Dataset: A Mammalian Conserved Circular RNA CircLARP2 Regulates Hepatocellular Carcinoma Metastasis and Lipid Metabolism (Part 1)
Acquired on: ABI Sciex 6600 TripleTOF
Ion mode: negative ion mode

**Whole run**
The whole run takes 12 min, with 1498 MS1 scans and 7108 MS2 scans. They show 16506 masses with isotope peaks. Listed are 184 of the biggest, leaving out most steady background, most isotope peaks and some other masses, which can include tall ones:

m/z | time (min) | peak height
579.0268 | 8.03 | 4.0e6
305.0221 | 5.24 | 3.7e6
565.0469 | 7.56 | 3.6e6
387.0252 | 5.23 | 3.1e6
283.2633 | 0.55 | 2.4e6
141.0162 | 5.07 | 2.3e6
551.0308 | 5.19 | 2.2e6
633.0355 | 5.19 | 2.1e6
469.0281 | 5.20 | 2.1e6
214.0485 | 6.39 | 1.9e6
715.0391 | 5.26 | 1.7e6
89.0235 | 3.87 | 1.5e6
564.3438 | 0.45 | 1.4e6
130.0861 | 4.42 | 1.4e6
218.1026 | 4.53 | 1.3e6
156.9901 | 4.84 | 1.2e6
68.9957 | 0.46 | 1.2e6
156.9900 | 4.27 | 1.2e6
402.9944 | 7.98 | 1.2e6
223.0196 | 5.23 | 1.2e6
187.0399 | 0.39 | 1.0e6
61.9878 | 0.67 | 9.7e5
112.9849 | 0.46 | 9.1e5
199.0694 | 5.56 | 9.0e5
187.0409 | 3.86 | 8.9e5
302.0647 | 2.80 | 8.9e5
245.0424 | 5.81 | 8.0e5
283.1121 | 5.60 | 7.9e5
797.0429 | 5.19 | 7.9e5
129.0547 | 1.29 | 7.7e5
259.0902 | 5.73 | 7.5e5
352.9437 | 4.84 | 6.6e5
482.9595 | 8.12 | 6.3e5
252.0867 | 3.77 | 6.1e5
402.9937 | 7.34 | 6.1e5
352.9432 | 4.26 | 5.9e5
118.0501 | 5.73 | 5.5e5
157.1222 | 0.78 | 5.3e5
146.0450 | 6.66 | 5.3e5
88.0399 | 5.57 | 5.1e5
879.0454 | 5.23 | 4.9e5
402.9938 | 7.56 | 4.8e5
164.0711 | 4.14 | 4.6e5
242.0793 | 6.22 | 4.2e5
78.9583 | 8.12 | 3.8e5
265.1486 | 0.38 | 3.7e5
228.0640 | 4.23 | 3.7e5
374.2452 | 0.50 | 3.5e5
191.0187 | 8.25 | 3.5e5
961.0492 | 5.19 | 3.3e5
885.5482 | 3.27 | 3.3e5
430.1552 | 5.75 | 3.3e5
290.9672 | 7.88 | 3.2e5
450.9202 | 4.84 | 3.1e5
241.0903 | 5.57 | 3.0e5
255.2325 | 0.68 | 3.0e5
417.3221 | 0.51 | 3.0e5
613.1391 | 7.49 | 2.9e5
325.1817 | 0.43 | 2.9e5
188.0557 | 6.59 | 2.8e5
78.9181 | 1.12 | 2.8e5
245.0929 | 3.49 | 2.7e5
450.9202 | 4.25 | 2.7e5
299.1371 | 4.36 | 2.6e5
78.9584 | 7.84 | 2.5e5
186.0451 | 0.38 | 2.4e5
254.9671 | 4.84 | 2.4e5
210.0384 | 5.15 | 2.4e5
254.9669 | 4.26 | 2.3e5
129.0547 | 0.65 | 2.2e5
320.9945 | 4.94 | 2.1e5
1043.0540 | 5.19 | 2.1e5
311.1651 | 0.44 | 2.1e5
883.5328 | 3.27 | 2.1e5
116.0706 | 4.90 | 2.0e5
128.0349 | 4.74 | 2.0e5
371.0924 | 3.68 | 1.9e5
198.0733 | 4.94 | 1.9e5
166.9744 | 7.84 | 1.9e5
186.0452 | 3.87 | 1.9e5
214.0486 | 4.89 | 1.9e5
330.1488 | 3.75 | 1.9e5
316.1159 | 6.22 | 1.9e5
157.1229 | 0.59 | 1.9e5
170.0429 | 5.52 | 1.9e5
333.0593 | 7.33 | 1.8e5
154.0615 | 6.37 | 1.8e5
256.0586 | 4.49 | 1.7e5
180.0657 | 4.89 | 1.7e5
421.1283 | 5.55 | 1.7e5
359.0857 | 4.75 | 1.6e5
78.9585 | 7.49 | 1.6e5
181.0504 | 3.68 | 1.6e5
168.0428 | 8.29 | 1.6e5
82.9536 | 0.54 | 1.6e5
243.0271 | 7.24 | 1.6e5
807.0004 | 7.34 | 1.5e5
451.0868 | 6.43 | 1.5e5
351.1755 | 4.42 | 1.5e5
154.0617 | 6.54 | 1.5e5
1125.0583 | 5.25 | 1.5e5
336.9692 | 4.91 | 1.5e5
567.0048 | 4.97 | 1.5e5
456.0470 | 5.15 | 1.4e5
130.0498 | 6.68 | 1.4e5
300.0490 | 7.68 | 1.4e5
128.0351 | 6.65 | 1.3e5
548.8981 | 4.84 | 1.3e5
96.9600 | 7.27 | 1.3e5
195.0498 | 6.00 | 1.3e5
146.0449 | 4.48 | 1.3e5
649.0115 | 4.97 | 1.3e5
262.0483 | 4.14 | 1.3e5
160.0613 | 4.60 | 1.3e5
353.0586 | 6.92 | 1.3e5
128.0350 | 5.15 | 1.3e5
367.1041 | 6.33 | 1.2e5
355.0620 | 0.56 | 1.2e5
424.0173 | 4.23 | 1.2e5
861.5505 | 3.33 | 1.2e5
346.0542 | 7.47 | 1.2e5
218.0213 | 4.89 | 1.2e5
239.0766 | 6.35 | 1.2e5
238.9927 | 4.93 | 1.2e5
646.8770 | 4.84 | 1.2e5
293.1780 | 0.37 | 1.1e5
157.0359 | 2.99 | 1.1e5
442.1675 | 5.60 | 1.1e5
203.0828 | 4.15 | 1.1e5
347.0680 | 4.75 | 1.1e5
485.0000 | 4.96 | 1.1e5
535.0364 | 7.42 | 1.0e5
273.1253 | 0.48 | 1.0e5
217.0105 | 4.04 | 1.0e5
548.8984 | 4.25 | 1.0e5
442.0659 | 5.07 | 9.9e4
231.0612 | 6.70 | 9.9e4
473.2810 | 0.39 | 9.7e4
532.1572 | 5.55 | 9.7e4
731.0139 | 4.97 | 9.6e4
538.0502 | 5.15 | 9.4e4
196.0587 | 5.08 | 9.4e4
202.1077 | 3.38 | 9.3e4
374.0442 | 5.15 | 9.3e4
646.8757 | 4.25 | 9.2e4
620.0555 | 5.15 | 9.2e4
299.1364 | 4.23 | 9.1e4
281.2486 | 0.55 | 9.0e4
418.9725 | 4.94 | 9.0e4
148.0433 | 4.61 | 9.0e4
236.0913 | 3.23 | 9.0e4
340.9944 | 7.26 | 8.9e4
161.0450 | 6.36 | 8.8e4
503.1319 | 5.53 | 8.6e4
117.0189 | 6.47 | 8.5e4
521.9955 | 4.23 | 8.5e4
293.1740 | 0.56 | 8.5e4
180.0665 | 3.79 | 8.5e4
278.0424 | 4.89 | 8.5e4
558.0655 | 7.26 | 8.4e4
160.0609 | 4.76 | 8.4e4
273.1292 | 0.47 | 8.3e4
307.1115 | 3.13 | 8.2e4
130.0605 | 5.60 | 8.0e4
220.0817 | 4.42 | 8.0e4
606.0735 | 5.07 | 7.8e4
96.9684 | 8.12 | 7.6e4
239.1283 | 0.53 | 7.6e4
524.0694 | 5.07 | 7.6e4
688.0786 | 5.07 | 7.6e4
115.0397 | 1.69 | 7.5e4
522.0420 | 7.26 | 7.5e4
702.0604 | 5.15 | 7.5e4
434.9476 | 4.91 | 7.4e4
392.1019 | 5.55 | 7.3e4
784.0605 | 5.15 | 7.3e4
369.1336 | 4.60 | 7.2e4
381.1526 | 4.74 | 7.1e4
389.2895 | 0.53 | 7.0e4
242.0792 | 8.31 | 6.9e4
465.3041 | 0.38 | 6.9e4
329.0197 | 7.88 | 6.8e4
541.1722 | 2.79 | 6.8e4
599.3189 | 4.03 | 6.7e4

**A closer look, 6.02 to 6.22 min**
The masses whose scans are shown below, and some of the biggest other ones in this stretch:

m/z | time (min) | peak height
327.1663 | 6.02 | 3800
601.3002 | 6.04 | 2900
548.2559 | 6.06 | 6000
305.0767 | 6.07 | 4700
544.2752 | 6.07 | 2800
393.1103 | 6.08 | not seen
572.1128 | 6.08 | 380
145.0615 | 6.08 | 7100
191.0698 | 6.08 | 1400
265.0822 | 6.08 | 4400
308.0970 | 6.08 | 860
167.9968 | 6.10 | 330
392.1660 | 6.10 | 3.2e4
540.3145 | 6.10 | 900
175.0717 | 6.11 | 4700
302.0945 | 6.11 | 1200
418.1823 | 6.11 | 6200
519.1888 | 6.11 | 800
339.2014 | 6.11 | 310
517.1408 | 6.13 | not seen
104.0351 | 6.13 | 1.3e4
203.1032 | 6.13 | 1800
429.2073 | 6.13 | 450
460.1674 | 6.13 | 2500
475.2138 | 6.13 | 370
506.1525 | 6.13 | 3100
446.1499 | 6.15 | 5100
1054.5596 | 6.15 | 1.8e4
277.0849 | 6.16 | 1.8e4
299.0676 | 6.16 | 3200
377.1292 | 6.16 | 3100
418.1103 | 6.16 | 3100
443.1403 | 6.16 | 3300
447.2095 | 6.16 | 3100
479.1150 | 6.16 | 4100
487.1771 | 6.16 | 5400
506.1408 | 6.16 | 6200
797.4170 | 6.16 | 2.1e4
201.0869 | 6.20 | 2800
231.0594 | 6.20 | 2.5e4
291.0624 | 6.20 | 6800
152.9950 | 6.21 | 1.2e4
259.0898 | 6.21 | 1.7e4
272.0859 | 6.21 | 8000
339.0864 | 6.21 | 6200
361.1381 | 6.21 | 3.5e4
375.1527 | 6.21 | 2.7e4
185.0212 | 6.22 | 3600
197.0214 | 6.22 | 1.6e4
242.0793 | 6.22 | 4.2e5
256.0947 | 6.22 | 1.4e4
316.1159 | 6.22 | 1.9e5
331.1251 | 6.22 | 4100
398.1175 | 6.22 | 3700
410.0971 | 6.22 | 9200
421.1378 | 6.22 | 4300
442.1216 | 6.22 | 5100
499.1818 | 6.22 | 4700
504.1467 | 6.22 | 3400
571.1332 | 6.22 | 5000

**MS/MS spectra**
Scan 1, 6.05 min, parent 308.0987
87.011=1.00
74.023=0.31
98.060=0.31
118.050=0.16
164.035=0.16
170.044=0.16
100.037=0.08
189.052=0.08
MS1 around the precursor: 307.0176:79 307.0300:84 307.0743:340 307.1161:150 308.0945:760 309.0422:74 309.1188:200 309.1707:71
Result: Tentatively N-acetylneuraminate, CC(=O)NC1C(O)CC(O)(C(=O)O)OC1C(O)C(O)CO or a related isomer (C11H19NO9, [M-H]-).
Possible structures for C11H19NO9 [M-H]- (probability):
N-acetylneuraminate, CC(=O)NC1C(O)CC(O)(C(=O)O)OC1C(O)C(O)CO (0.45)
Aceneuramic acid, CC(=O)NC(C(O)CC(=O)C(=O)O)C(O)C(O)C(O)CO (0.05)
something else (0.50)
Peaks:
118.050 = C4H8NO3-
164.035 = C8H6NO3-

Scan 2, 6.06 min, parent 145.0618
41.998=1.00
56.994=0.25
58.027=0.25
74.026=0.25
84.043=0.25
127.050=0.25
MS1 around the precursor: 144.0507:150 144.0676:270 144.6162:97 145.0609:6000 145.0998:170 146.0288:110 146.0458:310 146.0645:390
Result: Composition C5H9N2O3-; not identified further. Likely class: Carboxylic acids and derivatives.
Peaks:
41.998 = CNO-
74.026 = C2H4NO2- (loss of C3H5NO)
127.050 = C5H7N2O2- (loss of H2O)

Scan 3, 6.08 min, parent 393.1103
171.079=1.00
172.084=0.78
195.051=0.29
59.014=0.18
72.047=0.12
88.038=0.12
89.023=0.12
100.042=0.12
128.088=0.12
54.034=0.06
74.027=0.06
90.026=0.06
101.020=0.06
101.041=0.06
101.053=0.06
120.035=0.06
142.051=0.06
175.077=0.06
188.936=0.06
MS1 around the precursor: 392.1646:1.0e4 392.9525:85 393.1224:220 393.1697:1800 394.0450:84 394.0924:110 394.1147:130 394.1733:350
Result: By mass alone: 142.051 C6H8NO3-, 89.023 C3H5O3-, 72.047 C3H6NO-, 59.014 C2H3O2-, 54.034 C3H4N-.

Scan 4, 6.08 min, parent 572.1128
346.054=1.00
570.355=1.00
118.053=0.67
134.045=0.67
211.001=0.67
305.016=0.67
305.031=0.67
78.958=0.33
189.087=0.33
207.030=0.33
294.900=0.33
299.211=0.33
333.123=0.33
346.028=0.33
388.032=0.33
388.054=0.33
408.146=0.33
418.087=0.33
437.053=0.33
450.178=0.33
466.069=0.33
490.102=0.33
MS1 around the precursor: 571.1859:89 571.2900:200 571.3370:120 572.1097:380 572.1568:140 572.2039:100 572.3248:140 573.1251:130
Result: C19H23N7O12P-; most likely C19H24N7O12P as [M-H]-. No structure assigned. This scan alone may not settle the call. The spectrum may be mixed.
Possible structures for C19H24N7O12P [M-H]- (probability):
Nc1ncnc2c1ncn2C1OC(CO)C(OP(=O)(O)OCC2OC(n3ccc(=O)[nH]c3=O)C(O)C2O)C1O (0.27)
Uridylyladenosine, Nc1ncnc2c1ncn2C1OC(COP(=O)(O)OC2C(CO)OC(n3ccc(=O)[nH]c3=O)C2O)C(O)C1O (0.06)
Nc1ncnc2c1ncn2C1OC(CO)C(O)C1OP(=O)(O)OCC1OC(n2ccc(=O)[nH]c2=O)C(O)C1O (0.06)
something else (0.61)
Peaks:
78.958 = O3P-
408.146 = C17H23N5O5P-
437.053 = C16H14N4O9P-

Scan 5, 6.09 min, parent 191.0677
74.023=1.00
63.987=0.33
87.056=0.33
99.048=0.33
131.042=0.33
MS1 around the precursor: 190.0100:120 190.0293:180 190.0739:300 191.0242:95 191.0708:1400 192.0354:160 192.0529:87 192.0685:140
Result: C6H11N2O5-; most likely C6H12N2O5 as [M-H]-. No structure assigned. Some main peaks are unassigned, so the spectrum may be mixed.

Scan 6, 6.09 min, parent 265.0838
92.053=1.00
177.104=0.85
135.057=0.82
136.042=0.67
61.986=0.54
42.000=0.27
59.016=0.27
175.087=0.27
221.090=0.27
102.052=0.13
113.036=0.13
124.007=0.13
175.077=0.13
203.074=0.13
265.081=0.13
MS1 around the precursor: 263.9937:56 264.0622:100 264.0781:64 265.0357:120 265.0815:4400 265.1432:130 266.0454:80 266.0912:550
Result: Composition C12H13N2O5-; not identified further. Likely class: Carboxylic acids and derivatives.
Peaks:
42.000 = CNO-
113.036 = C4H5N2O2-
135.057 = C7H7N2O-
136.042 = C7H6NO2-
175.077 = C11H11O2- (loss of CH2N2O3)
175.087 = C10H11N2O- (loss of C2H2O4)
177.104 = C10H13N2O- (loss of C2O4)
265.081 = precursor

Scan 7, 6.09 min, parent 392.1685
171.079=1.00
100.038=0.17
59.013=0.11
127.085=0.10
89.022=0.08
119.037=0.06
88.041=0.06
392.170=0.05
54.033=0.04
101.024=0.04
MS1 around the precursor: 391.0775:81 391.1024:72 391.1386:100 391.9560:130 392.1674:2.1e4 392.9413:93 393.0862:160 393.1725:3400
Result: C15H26N3O9-; most likely C15H27N3O9 as [M-H]-. No structure assigned. Likely class: Organooxygen compounds.
Possible structures for C15H27N3O9 [M-H]- (probability):
CC(=O)NC1C(OC(C)C(N)C(=O)NC(C)C(=O)O)OC(CO)C(O)C1O (in silico) (0.09)
CC(=O)NC1C(OC(C)C(NC(=O)C(C)N)C(=O)O)OC(CO)C(O)C1O (in silico) (0.05)
something else (0.86)
Peaks:
88.041 = C3H6NO2-
101.024 = C4H5O3-
171.079 = C7H11N2O3-
392.170 = precursor

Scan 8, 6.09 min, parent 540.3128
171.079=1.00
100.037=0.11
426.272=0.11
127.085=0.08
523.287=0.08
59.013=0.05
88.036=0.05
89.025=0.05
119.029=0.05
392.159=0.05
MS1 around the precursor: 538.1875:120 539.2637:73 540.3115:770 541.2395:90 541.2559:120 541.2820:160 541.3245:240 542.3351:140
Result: By mass alone: 89.025 C3H5O3-, 59.013 C2H3O2-.

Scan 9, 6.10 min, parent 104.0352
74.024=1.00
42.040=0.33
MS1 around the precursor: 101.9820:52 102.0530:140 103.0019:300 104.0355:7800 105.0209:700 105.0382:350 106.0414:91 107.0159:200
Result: C3H6NO3-; most likely C3H7NO3 as [M-H]-. No structure assigned.
Possible structures for C3H7NO3 [M-H]- (probability):
SERINE, NC(CO)C(=O)O (0.15)
2,3-dihydroxypropanamide, NC(=O)C(O)CO (0.04)
Isoserine, NCC(O)C(=O)O (0.03)
something else (0.78)
Peaks:
74.024 = C2H4NO2- (loss of CH2O)

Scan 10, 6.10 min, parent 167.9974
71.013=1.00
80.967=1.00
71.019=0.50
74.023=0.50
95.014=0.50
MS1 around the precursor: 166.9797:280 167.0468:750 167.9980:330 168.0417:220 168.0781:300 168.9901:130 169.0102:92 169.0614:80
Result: Tentatively cysteic acid, NC(CS(=O)(=O)O)C(=O)O or a related isomer (C3H7NO5S, [M-H]-). Some main peaks are unassigned, so the spectrum may be mixed. The spectrum may be mixed.

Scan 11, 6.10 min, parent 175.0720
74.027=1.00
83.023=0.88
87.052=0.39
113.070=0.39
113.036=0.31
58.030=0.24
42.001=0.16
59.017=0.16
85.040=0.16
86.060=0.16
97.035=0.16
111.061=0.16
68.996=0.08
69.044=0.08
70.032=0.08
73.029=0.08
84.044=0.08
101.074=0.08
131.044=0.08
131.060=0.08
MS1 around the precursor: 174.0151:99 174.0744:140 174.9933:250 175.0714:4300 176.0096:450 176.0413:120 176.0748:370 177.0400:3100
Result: Composition C6H11N2O4-; not identified further. This scan alone may not settle the call.

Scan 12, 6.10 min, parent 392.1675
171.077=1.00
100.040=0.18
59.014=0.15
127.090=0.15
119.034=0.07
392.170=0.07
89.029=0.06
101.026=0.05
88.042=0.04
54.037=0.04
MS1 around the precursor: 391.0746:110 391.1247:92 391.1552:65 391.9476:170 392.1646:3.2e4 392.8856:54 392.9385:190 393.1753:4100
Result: C15H26N3O9-; most likely C15H27N3O9 as [M-H]-. No structure assigned. Likely class: Organooxygen compounds.
Possible structures for C15H27N3O9 [M-H]- (probability):
CC(=O)NC1C(OC(C)C(N)C(=O)NC(C)C(=O)O)OC(CO)C(O)C1O (in silico) (0.09)
CC(=O)NC1C(OC(C)C(NC(=O)C(C)N)C(=O)O)OC(CO)C(O)C1O (in silico) (0.05)
something else (0.86)
Peaks:
59.014 = C2H3O2-
100.040 = C4H6NO2-
171.077 = C7H11N2O3-
392.170 = precursor

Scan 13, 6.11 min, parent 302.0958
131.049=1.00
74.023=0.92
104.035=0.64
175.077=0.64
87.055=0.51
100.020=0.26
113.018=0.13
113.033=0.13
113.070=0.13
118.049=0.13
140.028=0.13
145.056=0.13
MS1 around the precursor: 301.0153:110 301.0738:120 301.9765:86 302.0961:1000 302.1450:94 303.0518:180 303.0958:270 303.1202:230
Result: By mass alone: 104.035 C3H6NO3-, 87.055 C3H7N2O-.

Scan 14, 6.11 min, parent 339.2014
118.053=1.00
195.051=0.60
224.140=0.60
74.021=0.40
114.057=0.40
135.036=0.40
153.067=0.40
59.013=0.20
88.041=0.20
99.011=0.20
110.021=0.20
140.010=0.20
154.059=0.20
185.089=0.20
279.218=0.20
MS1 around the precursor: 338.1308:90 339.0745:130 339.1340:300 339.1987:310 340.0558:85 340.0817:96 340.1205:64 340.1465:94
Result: By mass alone: 114.057 C5H8NO2-, 88.041 C3H6NO2-, 59.013 C2H3O2-. The spectrum may be mixed.

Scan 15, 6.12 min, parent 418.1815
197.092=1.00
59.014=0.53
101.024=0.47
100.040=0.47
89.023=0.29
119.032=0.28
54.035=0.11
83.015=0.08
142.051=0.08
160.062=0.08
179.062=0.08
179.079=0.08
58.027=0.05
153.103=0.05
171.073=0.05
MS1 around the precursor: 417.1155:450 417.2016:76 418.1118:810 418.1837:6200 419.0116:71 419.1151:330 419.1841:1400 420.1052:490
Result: C17H28N3O9-; most likely C17H29N3O9 as [M-H]-. No structure assigned.
Possible structures for C17H29N3O9 [M-H]- (probability):
CC(=O)NC1C(OC(C)C(N)C(=O)N2CCCC2C(=O)O)OC(CO)C(O)C1O (in silico) (0.11)
CC(=O)NC1C(OC(C)C(NC(=O)C2CCCN2)C(=O)O)OC(CO)C(O)C1O (in silico) (0.07)
something else (0.82)
Peaks:
54.035 = C3H4N-
59.014 = C2H3O2-
83.015 = C4H3O2-
89.023 = C3H5O3-
100.040 = C4H6NO2-
101.024 = C4H5O3-
142.051 = C6H8NO3-
153.103 = C8H13N2O-
160.062 = C6H10NO4-
179.062 = C12H7N2-
197.092 = C9H13N2O3-

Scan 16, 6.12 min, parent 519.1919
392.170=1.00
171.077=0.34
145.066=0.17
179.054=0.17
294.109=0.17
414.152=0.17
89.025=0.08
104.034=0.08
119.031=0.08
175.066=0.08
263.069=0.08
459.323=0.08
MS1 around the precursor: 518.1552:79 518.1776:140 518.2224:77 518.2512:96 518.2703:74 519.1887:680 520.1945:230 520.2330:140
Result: Tentative formulas, best first: C24H31N4O7S- 0.10. By mass alone: 89.025 C3H5O3-.

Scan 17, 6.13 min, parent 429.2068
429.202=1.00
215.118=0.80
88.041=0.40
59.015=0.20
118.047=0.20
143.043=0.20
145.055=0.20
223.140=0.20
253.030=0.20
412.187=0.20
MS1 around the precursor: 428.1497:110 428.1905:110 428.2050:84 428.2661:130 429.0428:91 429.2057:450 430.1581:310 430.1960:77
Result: By mass alone: 88.041 C3H6NO2-, 59.015 C2H3O2-. The spectrum may be mixed.

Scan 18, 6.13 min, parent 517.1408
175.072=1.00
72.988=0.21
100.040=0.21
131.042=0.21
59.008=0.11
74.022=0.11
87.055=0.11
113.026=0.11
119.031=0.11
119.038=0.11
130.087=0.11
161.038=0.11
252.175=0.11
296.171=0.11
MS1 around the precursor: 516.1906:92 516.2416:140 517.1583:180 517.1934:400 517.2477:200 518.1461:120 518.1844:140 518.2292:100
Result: By mass alone: 113.026 C5H5O3-, 87.055 C3H7N2O-.

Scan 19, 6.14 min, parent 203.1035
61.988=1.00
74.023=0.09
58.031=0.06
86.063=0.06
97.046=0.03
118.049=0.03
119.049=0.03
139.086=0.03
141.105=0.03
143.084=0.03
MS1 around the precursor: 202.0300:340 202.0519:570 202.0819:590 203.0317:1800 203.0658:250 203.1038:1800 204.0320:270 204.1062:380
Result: Composition C8H15N2O4-; not identified further. Likely class: Carboxylic acids and derivatives.
Peaks:
58.031 = C2H4NO-

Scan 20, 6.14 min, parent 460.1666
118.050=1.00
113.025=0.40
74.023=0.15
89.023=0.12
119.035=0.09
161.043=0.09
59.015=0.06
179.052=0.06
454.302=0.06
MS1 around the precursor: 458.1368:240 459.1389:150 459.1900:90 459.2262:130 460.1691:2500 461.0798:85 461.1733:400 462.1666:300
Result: Best ion formula, uncertain: C16H30NO14-.
Peaks:
59.015 = C2H3O2-
89.023 = C3H5O3-
113.025 = C5H5O3-
118.050 = C4H8NO3-
119.035 = C4H7O4-

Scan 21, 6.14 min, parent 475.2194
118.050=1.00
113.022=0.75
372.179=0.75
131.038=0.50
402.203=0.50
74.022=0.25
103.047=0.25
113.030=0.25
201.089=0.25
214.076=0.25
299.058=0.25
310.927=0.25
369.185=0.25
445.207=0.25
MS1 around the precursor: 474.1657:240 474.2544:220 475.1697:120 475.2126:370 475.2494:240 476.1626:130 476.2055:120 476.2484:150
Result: Neutral losses: CH2O to 445.207. By mass alone: 118.050 C4H8NO3-.

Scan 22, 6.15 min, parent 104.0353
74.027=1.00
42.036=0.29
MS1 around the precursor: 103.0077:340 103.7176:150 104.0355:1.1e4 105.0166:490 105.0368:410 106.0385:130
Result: Composition C3H6NO3-; not identified further. This scan alone may not settle the call.

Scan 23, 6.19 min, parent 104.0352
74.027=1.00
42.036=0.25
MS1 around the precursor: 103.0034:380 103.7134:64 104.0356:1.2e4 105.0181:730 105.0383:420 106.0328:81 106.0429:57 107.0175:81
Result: Composition C3H6NO3-; not identified further. This scan alone may not settle the call.

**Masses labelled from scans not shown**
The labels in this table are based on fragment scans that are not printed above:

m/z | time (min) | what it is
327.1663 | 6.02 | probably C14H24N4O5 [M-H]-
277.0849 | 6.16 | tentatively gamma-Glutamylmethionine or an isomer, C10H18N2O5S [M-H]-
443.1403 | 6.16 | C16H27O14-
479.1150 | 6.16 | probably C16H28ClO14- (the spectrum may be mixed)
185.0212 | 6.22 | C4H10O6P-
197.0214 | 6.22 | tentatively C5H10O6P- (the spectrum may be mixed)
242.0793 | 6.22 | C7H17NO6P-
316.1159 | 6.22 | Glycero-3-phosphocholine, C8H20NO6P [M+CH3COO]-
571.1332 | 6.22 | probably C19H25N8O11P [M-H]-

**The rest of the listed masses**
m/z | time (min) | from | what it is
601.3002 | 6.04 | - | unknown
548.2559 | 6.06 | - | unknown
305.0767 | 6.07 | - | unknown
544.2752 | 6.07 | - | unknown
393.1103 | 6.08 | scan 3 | unknown
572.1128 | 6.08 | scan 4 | probably C19H24N7O12P [M-H]- (the spectrum may be mixed)
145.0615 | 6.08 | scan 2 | C5H9N2O3-
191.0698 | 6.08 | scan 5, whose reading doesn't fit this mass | unknown
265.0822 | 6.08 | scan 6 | C12H13N2O5-
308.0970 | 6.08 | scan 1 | tentatively N-acetylneuraminate or an isomer, C11H19NO9 [M-H]-
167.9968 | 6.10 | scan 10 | tentatively cysteic acid or an isomer, C3H7NO5S [M-H]- (the spectrum may be mixed)
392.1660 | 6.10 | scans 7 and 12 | probably C15H27N3O9 [M-H]-
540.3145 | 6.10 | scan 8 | unknown
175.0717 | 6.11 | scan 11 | probably C6H11N2O4-
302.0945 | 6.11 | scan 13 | unknown
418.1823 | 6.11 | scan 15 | probably C17H29N3O9 [M-H]-
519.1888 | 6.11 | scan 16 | unknown
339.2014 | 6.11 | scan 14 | unknown
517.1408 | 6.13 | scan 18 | unknown
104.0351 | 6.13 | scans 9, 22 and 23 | probably C3H7NO3 [M-H]-
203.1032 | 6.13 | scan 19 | C8H15N2O4-
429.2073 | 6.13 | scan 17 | unknown
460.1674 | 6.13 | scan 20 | tentatively C16H30NO14-
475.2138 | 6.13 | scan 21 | unknown
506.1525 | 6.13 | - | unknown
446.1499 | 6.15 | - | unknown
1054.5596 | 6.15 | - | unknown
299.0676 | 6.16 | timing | probably [M+Na-2H]- of the molecule that gives 277.0849 (tentatively gamma-Glutamylmethionine or an isomer)
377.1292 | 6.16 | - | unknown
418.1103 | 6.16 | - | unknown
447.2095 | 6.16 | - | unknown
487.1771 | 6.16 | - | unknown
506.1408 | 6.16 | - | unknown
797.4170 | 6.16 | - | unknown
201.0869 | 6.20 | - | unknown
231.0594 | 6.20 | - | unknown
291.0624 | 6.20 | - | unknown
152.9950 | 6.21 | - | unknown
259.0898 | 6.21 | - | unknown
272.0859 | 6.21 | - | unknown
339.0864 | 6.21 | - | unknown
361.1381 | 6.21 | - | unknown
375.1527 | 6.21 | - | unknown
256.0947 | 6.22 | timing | probably [M-H]- of the molecule that gives 316.1159 (Glycero-3-phosphocholine)
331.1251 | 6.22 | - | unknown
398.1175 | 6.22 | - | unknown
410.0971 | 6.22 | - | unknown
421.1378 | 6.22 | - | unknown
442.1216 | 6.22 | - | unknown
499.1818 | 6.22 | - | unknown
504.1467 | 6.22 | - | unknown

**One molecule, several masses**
- At 6.16 min, 2 masses probably come from one molecule, tentatively gamma-Glutamylmethionine or an isomer (C10H18N2O5S): 277.0849 [M-H]- and 299.0676 [M+Na-2H]-.
- At 6.22 min, 2 masses probably come from one molecule, Glycero-3-phosphocholine (C8H20NO6P): 316.1159 [M+CH3COO]- and 256.0947 [M-H]-.